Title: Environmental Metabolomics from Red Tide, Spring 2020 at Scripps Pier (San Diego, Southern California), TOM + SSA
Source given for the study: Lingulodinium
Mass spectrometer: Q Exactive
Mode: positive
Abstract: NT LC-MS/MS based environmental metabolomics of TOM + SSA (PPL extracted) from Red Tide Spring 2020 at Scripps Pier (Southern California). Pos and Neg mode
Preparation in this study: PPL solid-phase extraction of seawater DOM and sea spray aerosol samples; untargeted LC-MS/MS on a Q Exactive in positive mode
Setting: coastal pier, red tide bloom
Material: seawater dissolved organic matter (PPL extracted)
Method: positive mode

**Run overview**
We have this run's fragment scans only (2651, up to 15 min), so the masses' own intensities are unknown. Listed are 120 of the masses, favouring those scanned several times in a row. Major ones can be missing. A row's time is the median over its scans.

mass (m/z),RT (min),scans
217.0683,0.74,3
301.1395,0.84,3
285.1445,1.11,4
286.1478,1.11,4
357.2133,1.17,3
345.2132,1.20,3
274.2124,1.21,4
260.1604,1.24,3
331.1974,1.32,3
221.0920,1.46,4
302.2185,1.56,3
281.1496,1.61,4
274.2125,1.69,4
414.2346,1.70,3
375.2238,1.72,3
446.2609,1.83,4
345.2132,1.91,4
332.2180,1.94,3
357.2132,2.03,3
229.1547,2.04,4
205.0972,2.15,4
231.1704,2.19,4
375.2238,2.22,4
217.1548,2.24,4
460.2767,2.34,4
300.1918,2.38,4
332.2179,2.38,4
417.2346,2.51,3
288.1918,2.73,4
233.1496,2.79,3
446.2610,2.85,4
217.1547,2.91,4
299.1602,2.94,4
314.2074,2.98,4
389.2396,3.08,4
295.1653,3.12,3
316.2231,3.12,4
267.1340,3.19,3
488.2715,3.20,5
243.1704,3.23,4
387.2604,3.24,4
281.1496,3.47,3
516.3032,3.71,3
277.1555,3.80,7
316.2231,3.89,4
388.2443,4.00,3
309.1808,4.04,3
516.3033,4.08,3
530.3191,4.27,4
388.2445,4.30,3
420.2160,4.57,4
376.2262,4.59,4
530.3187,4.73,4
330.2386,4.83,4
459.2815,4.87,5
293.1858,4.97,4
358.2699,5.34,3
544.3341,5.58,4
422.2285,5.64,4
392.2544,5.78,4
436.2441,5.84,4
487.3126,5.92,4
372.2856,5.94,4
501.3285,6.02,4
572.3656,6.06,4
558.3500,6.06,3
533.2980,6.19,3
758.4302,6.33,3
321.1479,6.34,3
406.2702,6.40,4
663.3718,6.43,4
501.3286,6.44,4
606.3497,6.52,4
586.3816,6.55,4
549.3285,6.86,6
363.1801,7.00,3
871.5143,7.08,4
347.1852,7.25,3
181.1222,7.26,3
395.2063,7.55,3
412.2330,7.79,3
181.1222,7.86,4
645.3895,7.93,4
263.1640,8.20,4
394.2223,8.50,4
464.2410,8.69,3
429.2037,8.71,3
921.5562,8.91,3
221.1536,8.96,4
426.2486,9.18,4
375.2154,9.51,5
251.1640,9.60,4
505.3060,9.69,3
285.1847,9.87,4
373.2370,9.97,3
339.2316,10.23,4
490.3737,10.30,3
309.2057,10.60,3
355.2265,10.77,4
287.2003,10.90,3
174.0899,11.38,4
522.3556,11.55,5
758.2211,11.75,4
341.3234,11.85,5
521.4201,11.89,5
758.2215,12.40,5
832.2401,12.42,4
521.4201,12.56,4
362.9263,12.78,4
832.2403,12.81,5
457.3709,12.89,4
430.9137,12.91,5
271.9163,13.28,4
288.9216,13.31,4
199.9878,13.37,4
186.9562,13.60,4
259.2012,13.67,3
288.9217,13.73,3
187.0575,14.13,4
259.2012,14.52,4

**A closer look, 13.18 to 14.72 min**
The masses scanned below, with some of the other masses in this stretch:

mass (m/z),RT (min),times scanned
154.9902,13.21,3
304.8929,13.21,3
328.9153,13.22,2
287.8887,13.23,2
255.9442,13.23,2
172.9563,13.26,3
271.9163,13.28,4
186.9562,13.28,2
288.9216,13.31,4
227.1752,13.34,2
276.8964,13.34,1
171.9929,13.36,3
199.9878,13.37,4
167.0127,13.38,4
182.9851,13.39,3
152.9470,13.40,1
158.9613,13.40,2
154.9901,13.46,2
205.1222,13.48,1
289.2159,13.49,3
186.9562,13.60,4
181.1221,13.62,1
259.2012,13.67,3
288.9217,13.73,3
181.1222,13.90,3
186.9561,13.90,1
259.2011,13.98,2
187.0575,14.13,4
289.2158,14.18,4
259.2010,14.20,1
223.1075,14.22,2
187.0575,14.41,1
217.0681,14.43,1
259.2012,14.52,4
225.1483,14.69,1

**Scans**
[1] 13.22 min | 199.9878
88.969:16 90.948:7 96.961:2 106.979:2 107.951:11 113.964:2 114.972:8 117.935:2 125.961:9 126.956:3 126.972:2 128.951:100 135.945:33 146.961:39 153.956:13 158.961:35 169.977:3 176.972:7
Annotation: Reads as inorganic or metal-containing ion.

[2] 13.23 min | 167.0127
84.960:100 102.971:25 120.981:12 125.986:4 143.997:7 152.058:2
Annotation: Reads as inorganic or metal-containing ion.

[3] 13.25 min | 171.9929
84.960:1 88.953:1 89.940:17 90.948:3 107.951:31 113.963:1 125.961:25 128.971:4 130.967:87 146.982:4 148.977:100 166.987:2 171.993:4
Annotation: Reads as inorganic or metal-containing ion.

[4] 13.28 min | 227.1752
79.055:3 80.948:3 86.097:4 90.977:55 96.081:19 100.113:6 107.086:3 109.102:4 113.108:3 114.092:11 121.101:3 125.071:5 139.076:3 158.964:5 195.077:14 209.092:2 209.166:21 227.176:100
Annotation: Ion formula probably C12H23N2O2+.

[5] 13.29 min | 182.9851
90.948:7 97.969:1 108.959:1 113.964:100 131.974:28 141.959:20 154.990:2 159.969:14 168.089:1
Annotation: Reads as inorganic or metal-containing ion.

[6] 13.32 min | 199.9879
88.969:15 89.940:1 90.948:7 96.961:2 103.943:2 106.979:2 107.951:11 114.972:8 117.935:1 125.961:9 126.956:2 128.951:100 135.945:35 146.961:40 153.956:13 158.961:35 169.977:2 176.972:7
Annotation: Reads as inorganic or metal-containing ion.

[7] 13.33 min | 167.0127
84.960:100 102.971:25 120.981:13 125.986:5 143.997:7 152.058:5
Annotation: Reads as inorganic or metal-containing ion.

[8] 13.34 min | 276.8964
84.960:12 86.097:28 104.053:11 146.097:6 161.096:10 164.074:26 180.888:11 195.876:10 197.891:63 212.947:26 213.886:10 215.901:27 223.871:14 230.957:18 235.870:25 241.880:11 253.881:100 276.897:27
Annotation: Reads as inorganic or metal-containing ion.

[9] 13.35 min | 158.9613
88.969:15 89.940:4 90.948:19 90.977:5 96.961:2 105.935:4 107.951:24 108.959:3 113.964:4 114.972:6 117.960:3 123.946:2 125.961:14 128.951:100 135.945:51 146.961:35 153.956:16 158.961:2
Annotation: Reads as salt cluster ion.

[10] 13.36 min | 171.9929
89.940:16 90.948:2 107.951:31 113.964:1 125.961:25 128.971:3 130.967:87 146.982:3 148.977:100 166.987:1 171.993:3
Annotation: Reads as inorganic or metal-containing ion.

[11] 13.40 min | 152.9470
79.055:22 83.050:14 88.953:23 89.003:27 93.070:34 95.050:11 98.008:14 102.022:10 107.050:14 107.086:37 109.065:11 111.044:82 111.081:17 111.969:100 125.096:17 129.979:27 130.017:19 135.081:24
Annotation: No confident match or formula.

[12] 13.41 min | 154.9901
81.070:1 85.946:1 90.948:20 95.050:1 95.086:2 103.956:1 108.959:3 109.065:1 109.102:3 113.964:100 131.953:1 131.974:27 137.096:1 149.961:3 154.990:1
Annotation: Reads as iron adduct ion (FeC4H7N2O+).

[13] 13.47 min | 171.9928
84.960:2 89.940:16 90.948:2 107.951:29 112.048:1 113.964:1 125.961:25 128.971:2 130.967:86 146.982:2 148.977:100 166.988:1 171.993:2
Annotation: Reads as inorganic or metal-containing ion.

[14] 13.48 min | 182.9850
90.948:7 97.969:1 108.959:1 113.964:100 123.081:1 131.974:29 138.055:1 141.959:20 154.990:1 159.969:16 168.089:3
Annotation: Reads as inorganic or metal-containing ion.

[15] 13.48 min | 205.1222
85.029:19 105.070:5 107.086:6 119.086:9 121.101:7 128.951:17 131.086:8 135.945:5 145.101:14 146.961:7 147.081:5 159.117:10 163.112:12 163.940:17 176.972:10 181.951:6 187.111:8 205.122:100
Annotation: Neutral losses: H2O to 187.111, C2H2O to 163.112, CH2O2 to 159.117, C2H4O2 to 145.101. Small ions: 163.112 C11H15O+, 159.117 C12H15+, 145.101 C11H13+, 131.086 C10H11+, 121.101 C9H13+, 119.086 C9H11+, 107.086 C8H11+, 105.070 C8H9+.

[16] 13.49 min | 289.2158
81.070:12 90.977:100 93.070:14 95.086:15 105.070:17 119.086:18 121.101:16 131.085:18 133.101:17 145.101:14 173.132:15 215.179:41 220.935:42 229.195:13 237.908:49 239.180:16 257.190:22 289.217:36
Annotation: Composition C19H29O2+; not identified further.
Assigned peaks:
289.217 C19H29O2+ (precursor)
257.190 C18H25O+ loss of CH4O
239.180 C18H23+
229.195 C17H25+ loss of C2H4O2
215.179 C16H23+ loss of C3H6O2
173.132 C13H17+ loss of C6H12O2
145.101 C11H13+ loss of C8H16O2
133.101 C10H13+ loss of C9H16O2
131.085 C10H11+ loss of C9H18O2
121.101 C9H13+ loss of C10H16O2
119.086 C9H11+ loss of C10H18O2
105.070 C8H9+ loss of C11H20O2
95.086 C7H11+ loss of C12H18O2
93.070 C7H9+ loss of C12H20O2
81.070 C6H9+

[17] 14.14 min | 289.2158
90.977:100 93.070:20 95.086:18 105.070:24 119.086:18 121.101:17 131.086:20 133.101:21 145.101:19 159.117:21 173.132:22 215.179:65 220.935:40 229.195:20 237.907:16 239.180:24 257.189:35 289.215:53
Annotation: Composition C19H29O2+; not identified further.
Assigned peaks:
289.215 C19H29O2+ (precursor)
257.189 C18H25O+ loss of CH4O
239.180 C18H23+
229.195 C17H25+ loss of C2H4O2
215.179 C16H23+ loss of C3H6O2
173.132 C13H17+ loss of C6H12O2
159.117 C12H15+ loss of C7H14O2
145.101 C11H13+ loss of C8H16O2
133.101 C10H13+ loss of C9H16O2
131.086 C10H11+ loss of C9H18O2
121.101 C9H13+ loss of C10H16O2
119.086 C9H11+ loss of C10H18O2
105.070 C8H9+ loss of C11H20O2
95.086 C7H11+ loss of C12H18O2
93.070 C7H9+ loss of C12H20O2

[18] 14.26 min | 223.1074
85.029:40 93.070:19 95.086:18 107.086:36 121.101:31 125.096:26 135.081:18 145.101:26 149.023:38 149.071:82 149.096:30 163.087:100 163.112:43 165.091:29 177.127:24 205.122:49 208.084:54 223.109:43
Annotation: C11H15N2O3+; most likely C11H14N2O3 as [M+H]+. No structure assigned.
Assigned peaks:
223.109 C11H15N2O3+ (precursor)
208.084 C10H12N2O3+•
163.087 C9H11N2O+ loss of C2H4O2
149.096 C10H13O+ loss of CH2N2O2
149.071 C8H9N2O+ loss of C3H6O2
149.023 C8H5O3+ loss of C3H10N2
135.081 C9H11O+ loss of C2H4N2O2
125.096 C8H13O+ loss of C3H2N2O2
121.101 C9H13+ loss of C2H2N2O3
107.086 C8H11+ loss of C3H4N2O3
95.086 C7H11+ loss of C4H4N2O3
93.070 C7H9+ loss of C4H6N2O3
85.029 C4H5O2+ loss of C7H10N2O

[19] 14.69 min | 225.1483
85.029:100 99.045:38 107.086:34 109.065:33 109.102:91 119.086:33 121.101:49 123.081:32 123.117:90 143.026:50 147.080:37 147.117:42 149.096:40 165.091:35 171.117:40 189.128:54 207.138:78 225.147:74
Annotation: Neutral losses: H2O to 207.138, 2 H2O to 189.128, 3 H2O to 171.117. Small ions: 165.091 C10H13O2+, 149.096 C10H13O+, 147.117 C11H15+, 123.117 C9H15+, 123.081 C8H11O+, 121.101 C9H13+, 119.086 C9H11+, 109.102 C8H13+, 109.065 C7H9O+, 107.086 C8H11+, 99.045 C5H7O2+.

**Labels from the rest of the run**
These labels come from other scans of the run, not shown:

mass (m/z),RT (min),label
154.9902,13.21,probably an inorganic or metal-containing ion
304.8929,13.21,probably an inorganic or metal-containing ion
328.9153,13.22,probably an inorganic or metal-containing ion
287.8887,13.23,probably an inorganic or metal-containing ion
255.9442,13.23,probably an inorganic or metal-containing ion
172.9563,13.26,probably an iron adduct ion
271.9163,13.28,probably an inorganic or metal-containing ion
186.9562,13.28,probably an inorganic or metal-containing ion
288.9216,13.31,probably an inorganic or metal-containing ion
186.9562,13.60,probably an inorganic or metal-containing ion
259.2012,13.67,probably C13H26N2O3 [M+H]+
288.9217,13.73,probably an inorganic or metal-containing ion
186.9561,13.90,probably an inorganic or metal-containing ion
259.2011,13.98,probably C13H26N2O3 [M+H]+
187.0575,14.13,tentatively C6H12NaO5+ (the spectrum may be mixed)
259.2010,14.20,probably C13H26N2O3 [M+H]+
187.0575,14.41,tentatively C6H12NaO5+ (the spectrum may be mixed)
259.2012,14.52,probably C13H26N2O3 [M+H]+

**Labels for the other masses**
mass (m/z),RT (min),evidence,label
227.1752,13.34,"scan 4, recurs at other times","tentatively C12H23N2O2+ (perhaps background, or a peak's tail)"
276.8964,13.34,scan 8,probably an inorganic or metal-containing ion
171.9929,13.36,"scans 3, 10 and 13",probably an inorganic or metal-containing ion
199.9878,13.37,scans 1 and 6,probably an inorganic or metal-containing ion
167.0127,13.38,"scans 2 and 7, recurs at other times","probably an inorganic or metal-containing ion (perhaps background, or a peak's tail)"
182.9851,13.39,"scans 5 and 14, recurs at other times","probably an inorganic or metal-containing ion (perhaps background, or a peak's tail)"
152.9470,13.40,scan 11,unknown
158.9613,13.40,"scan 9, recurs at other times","probably a salt cluster ion (perhaps background, or a peak's tail)"
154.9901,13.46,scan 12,probably an iron adduct ion
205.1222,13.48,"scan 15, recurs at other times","unknown (perhaps background, or a peak's tail)"
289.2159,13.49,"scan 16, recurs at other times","C19H29O2+ (perhaps background, or a peak's tail)"
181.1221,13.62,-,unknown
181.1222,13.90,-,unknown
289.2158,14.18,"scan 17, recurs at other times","C19H29O2+ (perhaps background, or a peak's tail)"
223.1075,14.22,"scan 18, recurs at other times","probably C11H14N2O3 [M+H]+ (perhaps background, or a peak's tail)"
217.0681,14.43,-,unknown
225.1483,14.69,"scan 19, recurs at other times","unknown (perhaps background, or a peak's tail)"